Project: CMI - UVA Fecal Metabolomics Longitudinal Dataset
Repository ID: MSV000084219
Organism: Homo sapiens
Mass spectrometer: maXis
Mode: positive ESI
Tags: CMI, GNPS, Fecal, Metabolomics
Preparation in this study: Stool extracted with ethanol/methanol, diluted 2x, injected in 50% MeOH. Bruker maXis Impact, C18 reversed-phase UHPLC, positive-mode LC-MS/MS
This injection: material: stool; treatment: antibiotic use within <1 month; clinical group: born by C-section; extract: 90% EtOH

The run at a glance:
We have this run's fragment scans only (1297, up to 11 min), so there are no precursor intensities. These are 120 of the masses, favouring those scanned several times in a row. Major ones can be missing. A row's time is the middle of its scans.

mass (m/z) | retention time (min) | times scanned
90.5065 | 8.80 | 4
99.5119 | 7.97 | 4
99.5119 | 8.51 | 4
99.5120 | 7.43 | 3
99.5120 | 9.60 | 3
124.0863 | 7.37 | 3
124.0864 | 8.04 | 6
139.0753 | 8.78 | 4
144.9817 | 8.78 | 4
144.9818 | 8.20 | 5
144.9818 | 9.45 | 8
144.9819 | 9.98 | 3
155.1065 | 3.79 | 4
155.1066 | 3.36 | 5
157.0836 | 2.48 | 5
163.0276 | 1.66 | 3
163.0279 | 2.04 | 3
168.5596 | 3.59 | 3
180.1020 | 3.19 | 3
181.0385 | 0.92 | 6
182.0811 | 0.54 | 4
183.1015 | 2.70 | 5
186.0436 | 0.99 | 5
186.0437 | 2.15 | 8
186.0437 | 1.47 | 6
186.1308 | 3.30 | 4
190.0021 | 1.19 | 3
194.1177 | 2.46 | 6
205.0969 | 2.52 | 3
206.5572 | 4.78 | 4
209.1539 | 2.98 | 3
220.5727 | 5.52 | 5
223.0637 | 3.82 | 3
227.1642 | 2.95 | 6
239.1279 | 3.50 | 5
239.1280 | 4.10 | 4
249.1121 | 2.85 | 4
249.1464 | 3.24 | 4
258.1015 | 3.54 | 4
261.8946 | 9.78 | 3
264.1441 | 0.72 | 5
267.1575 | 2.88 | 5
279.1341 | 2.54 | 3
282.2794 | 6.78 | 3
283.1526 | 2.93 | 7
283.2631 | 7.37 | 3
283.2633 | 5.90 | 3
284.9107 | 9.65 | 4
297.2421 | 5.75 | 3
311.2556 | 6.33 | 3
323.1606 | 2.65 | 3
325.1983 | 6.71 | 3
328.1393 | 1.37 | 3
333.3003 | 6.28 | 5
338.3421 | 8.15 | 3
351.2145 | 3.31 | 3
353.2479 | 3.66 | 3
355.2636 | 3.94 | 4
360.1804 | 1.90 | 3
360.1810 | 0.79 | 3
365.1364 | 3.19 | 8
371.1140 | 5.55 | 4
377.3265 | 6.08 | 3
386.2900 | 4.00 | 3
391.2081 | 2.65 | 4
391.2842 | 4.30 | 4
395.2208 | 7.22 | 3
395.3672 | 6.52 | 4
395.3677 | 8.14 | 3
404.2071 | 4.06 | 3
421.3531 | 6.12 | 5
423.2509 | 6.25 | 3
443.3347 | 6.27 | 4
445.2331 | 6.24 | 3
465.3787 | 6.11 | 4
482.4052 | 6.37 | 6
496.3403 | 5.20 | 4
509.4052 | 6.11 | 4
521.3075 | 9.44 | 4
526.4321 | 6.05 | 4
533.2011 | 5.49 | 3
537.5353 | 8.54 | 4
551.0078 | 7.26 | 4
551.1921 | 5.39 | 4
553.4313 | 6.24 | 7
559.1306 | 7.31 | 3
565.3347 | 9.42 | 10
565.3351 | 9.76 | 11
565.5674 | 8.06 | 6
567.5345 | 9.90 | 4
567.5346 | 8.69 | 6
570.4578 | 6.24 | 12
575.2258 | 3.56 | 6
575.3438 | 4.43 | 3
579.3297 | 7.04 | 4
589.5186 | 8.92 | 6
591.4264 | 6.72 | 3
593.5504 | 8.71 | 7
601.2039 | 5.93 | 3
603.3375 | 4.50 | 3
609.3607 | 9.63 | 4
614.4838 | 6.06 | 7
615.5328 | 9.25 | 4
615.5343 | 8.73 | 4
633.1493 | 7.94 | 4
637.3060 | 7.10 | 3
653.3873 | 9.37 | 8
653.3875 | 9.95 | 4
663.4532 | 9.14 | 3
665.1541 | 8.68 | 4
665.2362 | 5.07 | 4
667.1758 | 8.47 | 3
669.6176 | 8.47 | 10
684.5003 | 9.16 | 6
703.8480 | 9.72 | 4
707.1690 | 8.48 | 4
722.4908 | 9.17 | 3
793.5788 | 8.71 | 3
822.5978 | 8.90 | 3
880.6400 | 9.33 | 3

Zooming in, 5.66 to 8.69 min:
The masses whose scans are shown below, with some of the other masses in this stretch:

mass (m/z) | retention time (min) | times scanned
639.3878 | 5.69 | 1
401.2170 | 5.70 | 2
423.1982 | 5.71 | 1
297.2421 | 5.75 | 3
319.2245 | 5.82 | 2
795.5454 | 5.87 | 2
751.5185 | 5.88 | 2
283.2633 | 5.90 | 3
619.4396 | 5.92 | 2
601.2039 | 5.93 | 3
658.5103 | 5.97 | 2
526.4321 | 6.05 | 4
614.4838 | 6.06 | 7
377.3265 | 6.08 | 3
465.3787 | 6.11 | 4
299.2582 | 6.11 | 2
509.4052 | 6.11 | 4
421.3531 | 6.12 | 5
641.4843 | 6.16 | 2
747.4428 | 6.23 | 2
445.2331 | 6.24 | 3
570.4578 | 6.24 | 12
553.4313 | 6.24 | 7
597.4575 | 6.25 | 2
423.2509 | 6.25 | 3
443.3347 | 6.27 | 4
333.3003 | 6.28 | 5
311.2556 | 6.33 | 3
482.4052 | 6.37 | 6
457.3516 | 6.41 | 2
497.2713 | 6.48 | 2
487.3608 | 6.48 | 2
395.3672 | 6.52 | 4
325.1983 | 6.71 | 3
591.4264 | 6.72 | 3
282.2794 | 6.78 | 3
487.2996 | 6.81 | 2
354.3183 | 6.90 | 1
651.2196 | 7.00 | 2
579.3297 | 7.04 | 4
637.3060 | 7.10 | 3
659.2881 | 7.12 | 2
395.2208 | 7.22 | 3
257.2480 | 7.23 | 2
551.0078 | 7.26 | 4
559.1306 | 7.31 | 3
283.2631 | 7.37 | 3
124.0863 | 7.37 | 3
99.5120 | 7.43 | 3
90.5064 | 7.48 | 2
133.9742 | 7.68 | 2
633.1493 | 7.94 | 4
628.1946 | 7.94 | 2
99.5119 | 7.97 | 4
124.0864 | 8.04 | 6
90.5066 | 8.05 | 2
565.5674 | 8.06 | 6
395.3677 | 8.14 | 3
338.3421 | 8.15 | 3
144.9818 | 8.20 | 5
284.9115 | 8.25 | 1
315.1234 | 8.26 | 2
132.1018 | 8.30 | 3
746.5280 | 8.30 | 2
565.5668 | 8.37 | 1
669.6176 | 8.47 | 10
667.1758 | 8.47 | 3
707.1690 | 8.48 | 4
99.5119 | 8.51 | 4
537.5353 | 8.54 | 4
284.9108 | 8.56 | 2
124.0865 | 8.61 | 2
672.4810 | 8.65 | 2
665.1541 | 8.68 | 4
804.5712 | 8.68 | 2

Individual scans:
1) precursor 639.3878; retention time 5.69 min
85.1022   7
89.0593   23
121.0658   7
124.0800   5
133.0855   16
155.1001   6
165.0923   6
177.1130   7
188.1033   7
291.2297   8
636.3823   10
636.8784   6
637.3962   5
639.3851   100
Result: Tentative composition C36H56NaO8+.

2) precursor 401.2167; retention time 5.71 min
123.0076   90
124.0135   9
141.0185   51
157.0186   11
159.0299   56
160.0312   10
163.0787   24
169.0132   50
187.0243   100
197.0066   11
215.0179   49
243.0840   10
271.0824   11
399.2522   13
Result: C20H33O8+; most likely C20H32O8 as [M+H]+. No structure assigned. Likely class: Carboxylic acids and derivatives.

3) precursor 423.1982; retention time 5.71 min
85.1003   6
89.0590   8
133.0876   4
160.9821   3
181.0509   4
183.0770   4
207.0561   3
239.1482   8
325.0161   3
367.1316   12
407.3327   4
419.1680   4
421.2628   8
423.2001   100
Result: Elutes with scan 2, and together they fit one molecule, C20H32O8, as [M+H]+ there and [M+Na]+ here. That would make the ion C20H32NaO8+.

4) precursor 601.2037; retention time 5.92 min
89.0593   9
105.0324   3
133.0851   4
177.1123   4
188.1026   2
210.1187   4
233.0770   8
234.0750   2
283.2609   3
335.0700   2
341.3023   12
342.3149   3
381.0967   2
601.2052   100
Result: Low-mass fragments fit 89.0593 C4H9O2+. Commonly read as 89.0593 (polyethylene glycol unit), though other structures fit.

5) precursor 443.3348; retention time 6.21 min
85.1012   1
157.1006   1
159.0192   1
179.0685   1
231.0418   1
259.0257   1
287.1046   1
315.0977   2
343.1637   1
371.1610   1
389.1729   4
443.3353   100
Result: Tentative composition C23H48NaO6+. Another ion of the same compound would help confirm this.

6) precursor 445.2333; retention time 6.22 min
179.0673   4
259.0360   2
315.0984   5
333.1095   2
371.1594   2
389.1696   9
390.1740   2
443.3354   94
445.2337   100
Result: Tentative composition C20H39NaO7P+.

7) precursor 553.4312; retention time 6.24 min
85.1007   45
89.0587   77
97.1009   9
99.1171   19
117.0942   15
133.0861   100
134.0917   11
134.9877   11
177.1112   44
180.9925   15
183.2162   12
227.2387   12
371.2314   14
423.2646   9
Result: Tentative composition C29H61O9+. This scan alone may not settle the call.

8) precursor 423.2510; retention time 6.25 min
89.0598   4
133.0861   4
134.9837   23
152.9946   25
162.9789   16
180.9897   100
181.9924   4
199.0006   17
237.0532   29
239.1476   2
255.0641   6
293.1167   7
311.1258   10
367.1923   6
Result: Likely dibutyl 2-dibutoxyphosphorylbutanedioate, CCCCOC(=O)CC(C(=O)OCCCC)P(=O)(OCCCC)OCCCC (C20H39O7P, [M+H]+).
Possible structures for C20H39O7P [M+H]+ (probability): dibutyl 2-dibutoxyphosphorylbutanedioate, CCCCOC(=O)CC(C(=O)OCCCC)P(=O)(OCCCC)OCCCC, p=0.76; not listed, p=0.24

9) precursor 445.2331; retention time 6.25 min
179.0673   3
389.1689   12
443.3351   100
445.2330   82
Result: Appears at about the same time as scan 8, and the two masses fit one molecule, C20H39O7P, as [M+H]+ there and [M+Na]+ here. So this ion is probably C20H39NaO7P+.

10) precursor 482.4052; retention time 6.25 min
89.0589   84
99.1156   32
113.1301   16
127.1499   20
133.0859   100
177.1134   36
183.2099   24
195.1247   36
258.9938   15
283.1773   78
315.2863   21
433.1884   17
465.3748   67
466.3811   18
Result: Ion formula C25H56NO7+; adduct and structure open. This scan alone may not settle the call.

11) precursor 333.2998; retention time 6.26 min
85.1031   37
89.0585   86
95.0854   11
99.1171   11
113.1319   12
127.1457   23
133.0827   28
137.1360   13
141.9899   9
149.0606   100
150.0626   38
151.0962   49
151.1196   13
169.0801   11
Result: Ion formula C19H41O4+; adduct and structure open. This scan alone may not settle the call.

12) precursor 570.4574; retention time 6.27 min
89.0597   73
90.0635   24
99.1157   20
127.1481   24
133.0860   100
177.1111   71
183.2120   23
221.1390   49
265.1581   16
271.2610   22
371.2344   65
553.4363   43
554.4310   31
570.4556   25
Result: Tentative composition C29H64NO9+.
Possible structures for C29H60O9 [M+NH4]+ (probability): CCCCCCCCCCCCCOCCOCCOCCOCCOCCOCCOCCOCCO, p=0.10; CC(C)CCCCCCCCCCOCCOCCOCCOCCOCCOCCOCCOCCO, p=0.05; not listed, p=0.85

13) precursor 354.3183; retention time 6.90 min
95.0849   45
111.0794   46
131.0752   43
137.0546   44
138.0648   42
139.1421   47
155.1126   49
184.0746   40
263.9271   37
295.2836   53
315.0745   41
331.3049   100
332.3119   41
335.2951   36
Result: Low-mass fragments fit 95.0849 C7H11+.

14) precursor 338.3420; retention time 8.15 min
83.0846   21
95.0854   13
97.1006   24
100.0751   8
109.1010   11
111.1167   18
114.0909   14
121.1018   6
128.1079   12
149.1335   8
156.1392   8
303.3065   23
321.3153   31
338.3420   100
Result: FA 22:1 amide, C22H43NO, [M+H]+ (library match). Double-bond position and branching are not determined.

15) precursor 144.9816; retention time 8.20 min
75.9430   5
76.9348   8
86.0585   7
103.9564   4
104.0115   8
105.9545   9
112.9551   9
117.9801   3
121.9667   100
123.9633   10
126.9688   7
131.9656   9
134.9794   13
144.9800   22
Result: Reads as inorganic or metal-containing ion. This scan alone may not settle the call.

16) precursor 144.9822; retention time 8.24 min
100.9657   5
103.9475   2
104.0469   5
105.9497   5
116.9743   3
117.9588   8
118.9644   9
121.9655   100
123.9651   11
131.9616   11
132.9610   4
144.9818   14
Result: Reads as inorganic or metal-containing ion.

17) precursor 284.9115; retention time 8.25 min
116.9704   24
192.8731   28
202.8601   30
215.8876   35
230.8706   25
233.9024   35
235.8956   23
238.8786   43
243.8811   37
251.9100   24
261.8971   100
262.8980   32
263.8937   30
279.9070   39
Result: Reads as inorganic or metal-containing ion. This scan alone may not settle the call.

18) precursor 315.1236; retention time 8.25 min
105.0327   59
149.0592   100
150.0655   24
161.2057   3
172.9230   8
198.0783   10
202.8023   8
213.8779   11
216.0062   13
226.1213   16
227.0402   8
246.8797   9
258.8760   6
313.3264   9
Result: Likely Diethylene glycol dibenzoate, O=C(OCCOCCOC(=O)c1ccccc1)c1ccccc1 (C18H18O5, [M+H]+). This scan alone may not settle the call.
Possible structures for C18H18O5 [M+H]+ (probability): Diethylene glycol dibenzoate, O=C(OCCOCCOC(=O)c1ccccc1)c1ccccc1, p=0.72; not listed, p=0.28

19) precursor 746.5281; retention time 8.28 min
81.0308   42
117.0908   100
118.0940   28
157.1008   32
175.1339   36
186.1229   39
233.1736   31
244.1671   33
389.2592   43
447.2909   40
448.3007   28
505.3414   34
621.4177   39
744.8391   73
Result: Low-mass fragments fit 157.1008 C12H13+.

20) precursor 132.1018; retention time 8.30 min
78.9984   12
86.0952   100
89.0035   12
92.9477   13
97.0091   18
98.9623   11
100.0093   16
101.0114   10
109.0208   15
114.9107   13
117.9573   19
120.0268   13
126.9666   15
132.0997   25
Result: Ion formula C6H14NO2+; adduct and structure open. Some main peaks are unassigned, so the spectrum may be mixed.

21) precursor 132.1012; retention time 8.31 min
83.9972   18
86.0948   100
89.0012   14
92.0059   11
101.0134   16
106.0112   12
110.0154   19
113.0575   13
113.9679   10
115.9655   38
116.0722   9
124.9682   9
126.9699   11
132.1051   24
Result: Tentative composition C6H14NO2+. Some main peaks are unassigned, so the spectrum may be mixed.

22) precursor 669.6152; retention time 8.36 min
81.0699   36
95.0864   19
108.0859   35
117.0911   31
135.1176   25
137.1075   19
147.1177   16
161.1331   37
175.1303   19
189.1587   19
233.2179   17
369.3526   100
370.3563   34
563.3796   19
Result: Tentative composition C45H81O3+. This scan alone may not settle the call.
Possible structures for C45H80O3 [M+H]+ (probability): CCCCCCC(O)CCCCCCCCCCC(=O)OC1CCC2(C)C(=CCC3C2CCC2(C)C(C(C)CCCC(C)C)CCC32)C1, p=0.23; CCCCCCCCCCCCCCCCCOC(=O)OC1CCC2(C)C(=CCC3C2CCC2(C)C(C(C)CCCC(C)C)CCC32)C1, p=0.06; CC(C)CCCC(C)C1CCC2C3CC=C4CC(OC(=O)CCCCCCCCCCCCCCCCCO)CCC4(C)C3CCC12C, p=0.05; not listed, p=0.66

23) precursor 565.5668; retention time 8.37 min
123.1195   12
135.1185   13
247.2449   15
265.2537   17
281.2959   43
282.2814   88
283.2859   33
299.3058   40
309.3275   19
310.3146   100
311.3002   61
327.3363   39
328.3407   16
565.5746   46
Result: Tentative composition C36H73N2O2+.

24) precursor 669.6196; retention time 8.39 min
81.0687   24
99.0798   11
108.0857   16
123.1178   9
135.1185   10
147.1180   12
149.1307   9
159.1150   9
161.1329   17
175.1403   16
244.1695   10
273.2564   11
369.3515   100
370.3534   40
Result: Tentative composition C45H81O3+. Likely class: Steroids and steroid derivatives.
Possible structures for C45H80O3 [M+H]+ (probability): CCCCCCC(O)CCCCCCCCCCC(=O)OC1CCC2(C)C(=CCC3C2CCC2(C)C(C(C)CCCC(C)C)CCC32)C1, p=0.29; CCCCCCCCCCCCCCCCCOC(=O)OC1CCC2(C)C(=CCC3C2CCC2(C)C(C(C)CCCC(C)C)CCC32)C1, p=0.09; CC(C)CCCC(C)C1CCC2C3CC=C4CC(OC(=O)CCCCCCCCCCCCCCCCCO)CCC4(C)C3CCC12C, p=0.08; not listed, p=0.54

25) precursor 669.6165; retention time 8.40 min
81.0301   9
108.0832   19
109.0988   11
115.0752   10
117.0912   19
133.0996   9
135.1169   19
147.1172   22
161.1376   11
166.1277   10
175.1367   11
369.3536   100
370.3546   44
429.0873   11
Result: C45H81O3+; most likely C45H80O3 as [M+H]+. No structure assigned.
Possible structures for C45H80O3 [M+H]+ (probability): CCCCCCC(O)CCCCCCCCCCC(=O)OC1CCC2(C)C(=CCC3C2CCC2(C)C(C(C)CCCC(C)C)CCC32)C1, p=0.37; CCCCCCCCCCCCCCCCCOC(=O)OC1CCC2(C)C(=CCC3C2CCC2(C)C(C(C)CCCC(C)C)CCC32)C1, p=0.10; CC(C)CCCC(C)C1CCC2C3CC=C4CC(OC(=O)CCCCCCCCCCCCCCCCCO)CCC4(C)C3CCC12C, p=0.08; not listed, p=0.45

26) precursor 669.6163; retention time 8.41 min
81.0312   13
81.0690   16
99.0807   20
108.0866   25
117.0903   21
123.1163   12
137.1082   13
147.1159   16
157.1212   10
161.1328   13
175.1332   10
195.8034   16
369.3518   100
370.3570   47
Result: Tentative composition C45H81O3+.
Possible structures for C45H80O3 [M+H]+ (probability): CCCCCCC(O)CCCCCCCCCCC(=O)OC1CCC2(C)C(=CCC3C2CCC2(C)C(C(C)CCCC(C)C)CCC32)C1, p=0.38; CCCCCCCCCCCCCCCCCOC(=O)OC1CCC2(C)C(=CCC3C2CCC2(C)C(C(C)CCCC(C)C)CCC32)C1, p=0.06; CC(C)CCCC(C)C1CCC2C3CC=C4CC(OC(=O)CCCCCCCCCCCCCCCCCO)CCC4(C)C3CCC12C, p=0.03; not listed, p=0.53

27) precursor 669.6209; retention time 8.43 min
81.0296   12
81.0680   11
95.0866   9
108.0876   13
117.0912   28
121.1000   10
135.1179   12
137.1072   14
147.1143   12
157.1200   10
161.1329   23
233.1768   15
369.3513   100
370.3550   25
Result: Tentative composition C45H81O3+.
Possible structures for C45H80O3 [M+H]+ (probability): CCCCCCC(O)CCCCCCCCCCC(=O)OC1CCC2(C)C(=CCC3C2CCC2(C)C(C(C)CCCC(C)C)CCC32)C1, p=0.29; CCCCCCCCCCCCCCCCCOC(=O)OC1CCC2(C)C(=CCC3C2CCC2(C)C(C(C)CCCC(C)C)CCC32)C1, p=0.08; CC(C)CCCC(C)C1CCC2C3CC=C4CC(OC(=O)CCCCCCCCCCCCCCCCCO)CCC4(C)C3CCC12C, p=0.06; not listed, p=0.57

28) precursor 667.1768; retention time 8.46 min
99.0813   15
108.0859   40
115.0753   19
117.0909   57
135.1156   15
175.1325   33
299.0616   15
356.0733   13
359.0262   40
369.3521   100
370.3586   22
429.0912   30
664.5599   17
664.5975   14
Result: Reads as siloxane background ion. This scan alone may not settle the call.

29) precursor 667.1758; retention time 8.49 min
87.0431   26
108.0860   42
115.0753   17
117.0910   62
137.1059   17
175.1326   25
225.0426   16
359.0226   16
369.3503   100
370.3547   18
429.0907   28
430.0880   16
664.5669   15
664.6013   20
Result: Reads as siloxane background ion. This scan alone may not settle the call.

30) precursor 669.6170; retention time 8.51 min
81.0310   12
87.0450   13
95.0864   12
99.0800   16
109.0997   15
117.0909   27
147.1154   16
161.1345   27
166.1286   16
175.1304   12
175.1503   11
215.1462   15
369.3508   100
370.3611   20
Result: C45H81O3+; most likely C45H80O3 as [M+H]+. No structure assigned.
Possible structures for C45H80O3 [M+H]+ (probability): CCCCCCC(O)CCCCCCCCCCC(=O)OC1CCC2(C)C(=CCC3C2CCC2(C)C(C(C)CCCC(C)C)CCC32)C1, p=0.38; CC(C)CCCC(C)C1CCC2C3CC=C4CC(OC(=O)CCCCCCCCCCCCCCCCCO)CCC4(C)C3CCC12C, p=0.10; CCCCCCCCCCCCCCCCCOC(=O)OC1CCC2(C)C(=CCC3C2CCC2(C)C(C(C)CCCC(C)C)CCC32)C1, p=0.09; not listed, p=0.43

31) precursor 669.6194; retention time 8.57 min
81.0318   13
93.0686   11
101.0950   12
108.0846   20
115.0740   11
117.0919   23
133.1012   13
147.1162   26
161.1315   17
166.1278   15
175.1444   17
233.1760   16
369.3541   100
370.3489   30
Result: Tentative composition C45H81O3+. This scan alone may not settle the call.

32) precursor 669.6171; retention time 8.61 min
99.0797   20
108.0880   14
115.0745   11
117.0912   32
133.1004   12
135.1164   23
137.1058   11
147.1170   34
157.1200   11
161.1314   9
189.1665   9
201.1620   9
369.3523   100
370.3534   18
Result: Tentative composition C45H81O3+.
Possible structures for C45H80O3 [M+H]+ (probability): CCCCCCC(O)CCCCCCCCCCC(=O)OC1CCC2(C)C(=CCC3C2CCC2(C)C(C(C)CCCC(C)C)CCC32)C1, p=0.38; CCCCCCCCCCCCCCCCCOC(=O)OC1CCC2(C)C(=CCC3C2CCC2(C)C(C(C)CCCC(C)C)CCC32)C1, p=0.05; CC(C)CCCC(C)C1CCC2C3CC=C4CC(OC(=O)CCCCCCCCCCCCCCCCCO)CCC4(C)C3CCC12C, p=0.03; not listed, p=0.54

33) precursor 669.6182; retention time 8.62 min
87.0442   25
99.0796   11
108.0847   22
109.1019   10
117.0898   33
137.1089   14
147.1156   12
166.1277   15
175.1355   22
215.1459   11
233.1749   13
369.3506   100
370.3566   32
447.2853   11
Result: Tentative composition C45H81O3+.

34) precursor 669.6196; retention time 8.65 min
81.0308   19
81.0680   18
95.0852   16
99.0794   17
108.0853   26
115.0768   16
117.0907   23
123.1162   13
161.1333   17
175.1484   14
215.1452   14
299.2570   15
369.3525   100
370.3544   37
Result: Tentatively CCCCCCC(O)CCCCCCCCCCC(=O)OC1CCC2(C)C(=CCC3C2CCC2(C)C(C(C)CCCC(C)C)CCC32)C1 or a related isomer (C45H80O3, [M+H]+).
Possible structures for C45H80O3 [M+H]+ (probability): CCCCCCC(O)CCCCCCCCCCC(=O)OC1CCC2(C)C(=CCC3C2CCC2(C)C(C(C)CCCC(C)C)CCC32)C1, p=0.08; CC(C)CCCC(C)C1CCC2C3CC=C4CC(OC(=O)CCCCCCCCCCCCCCCCCO)CCC4(C)C3CCC12C, p=0.08; not listed, p=0.84

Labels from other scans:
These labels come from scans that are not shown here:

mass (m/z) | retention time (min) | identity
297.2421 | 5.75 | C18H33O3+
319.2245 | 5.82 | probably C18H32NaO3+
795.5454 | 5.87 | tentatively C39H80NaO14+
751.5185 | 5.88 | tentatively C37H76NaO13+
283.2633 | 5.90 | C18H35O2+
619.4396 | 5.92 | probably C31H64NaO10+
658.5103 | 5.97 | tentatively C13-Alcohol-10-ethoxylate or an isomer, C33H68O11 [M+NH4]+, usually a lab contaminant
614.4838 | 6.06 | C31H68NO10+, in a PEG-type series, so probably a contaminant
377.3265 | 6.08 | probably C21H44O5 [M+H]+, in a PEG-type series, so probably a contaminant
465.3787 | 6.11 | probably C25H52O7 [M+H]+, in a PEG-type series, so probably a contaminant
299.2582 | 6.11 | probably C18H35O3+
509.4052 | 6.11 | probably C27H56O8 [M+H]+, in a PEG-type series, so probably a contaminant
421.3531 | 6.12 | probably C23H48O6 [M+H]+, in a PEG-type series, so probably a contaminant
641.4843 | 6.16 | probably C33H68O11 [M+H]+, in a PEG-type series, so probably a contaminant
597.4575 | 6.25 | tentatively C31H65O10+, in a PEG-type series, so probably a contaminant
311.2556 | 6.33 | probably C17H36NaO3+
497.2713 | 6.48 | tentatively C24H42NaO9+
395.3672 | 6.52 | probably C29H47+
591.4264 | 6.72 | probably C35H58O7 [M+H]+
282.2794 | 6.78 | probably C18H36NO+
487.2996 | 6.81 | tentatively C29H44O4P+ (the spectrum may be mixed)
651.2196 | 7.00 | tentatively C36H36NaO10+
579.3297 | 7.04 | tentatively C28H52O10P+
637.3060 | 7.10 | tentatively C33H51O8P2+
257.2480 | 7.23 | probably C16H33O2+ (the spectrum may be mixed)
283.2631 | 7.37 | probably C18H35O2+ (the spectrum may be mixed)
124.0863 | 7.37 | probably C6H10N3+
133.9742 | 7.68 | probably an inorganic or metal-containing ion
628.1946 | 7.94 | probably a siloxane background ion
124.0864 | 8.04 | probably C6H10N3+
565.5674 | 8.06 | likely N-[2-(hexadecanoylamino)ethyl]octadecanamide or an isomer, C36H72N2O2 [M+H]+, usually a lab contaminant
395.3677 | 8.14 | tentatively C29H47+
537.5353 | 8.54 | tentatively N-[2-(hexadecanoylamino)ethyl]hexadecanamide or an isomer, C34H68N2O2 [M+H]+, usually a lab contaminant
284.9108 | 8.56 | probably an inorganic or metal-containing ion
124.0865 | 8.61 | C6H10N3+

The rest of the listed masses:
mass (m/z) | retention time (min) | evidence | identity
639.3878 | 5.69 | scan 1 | tentatively C36H56NaO8+
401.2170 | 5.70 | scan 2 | probably C20H32O8 [M+H]+
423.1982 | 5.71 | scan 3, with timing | probably [M+Na]+ of the molecule that gives 401.2170 (C20H32O8)
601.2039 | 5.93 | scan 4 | unknown
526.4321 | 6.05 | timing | probably [M+NH4]+ of the molecule that gives 509.4052 (C27H56O8), in a PEG-type series, so probably a contaminant
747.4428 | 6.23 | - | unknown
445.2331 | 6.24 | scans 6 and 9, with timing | probably [M+Na]+ of the molecule that gives 423.2509 (likely dibutyl 2-dibutoxyphosphorylbutanedioate), usually a lab contaminant
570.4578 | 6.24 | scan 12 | tentatively C29H64NO9+, in a PEG-type series, so probably a contaminant
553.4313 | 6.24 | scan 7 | tentatively C29H61O9+, in a PEG-type series, so probably a contaminant
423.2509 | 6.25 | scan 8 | likely dibutyl 2-dibutoxyphosphorylbutanedioate, C20H39O7P [M+H]+, usually a lab contaminant
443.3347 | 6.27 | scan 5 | tentatively C23H48NaO6+
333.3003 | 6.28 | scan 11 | probably C19H41O4+, in a PEG-type series, so probably a contaminant
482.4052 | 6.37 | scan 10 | probably C25H56NO7+, in a PEG-type series, so probably a contaminant
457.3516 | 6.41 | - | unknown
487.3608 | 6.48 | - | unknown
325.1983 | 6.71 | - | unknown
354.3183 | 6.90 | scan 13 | unknown
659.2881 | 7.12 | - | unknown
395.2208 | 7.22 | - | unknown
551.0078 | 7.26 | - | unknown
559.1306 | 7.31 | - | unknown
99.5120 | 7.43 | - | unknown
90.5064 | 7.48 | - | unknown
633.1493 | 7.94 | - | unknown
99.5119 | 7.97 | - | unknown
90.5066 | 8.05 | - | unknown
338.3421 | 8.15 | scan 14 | putatively FA 22:1 amide, C22H43NO [M+H]+, usually a lab contaminant
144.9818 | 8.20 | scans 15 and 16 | probably an inorganic or metal-containing ion
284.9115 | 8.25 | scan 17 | probably an inorganic or metal-containing ion
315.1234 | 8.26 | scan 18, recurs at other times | likely Diethylene glycol dibenzoate, C18H18O5 [M+H]+, usually a lab contaminant (perhaps background, or a peak's tail)
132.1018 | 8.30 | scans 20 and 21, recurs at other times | probably C6H14NO2+ (the spectrum may be mixed) (perhaps background, or a peak's tail)
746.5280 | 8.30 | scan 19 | unknown
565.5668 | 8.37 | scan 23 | tentatively C36H73N2O2+
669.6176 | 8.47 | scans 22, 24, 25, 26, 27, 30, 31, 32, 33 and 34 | tentatively CCCCCCC(O)CCCCCCCCCCC(=O)OC1CCC2(C)C(=CCC3C2CCC2(C)C(C(C)CCCC(C)C)CCC32)C1 or an isomer, C45H80O3 [M+H]+
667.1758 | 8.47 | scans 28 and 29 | probably a siloxane background ion
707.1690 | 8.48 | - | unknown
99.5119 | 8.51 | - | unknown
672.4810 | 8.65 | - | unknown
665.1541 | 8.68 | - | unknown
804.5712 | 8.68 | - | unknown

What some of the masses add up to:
- At 5.70 min, 2 masses probably come from one molecule, C20H32O8: 401.2170 [M+H]+ and 423.1982 [M+Na]+.
- At 6.11 min, 2 masses probably come from one molecule, C27H56O8, in a PEG-type series, so probably a contaminant: 509.4052 [M+H]+ and 526.4321 [M+NH4]+.
- At 6.25 min, 2 masses probably come from one molecule, likely dibutyl 2-dibutoxyphosphorylbutanedioate (C20H39O7P), usually a lab contaminant: 423.2509 [M+H]+ and 445.2331 [M+Na]+.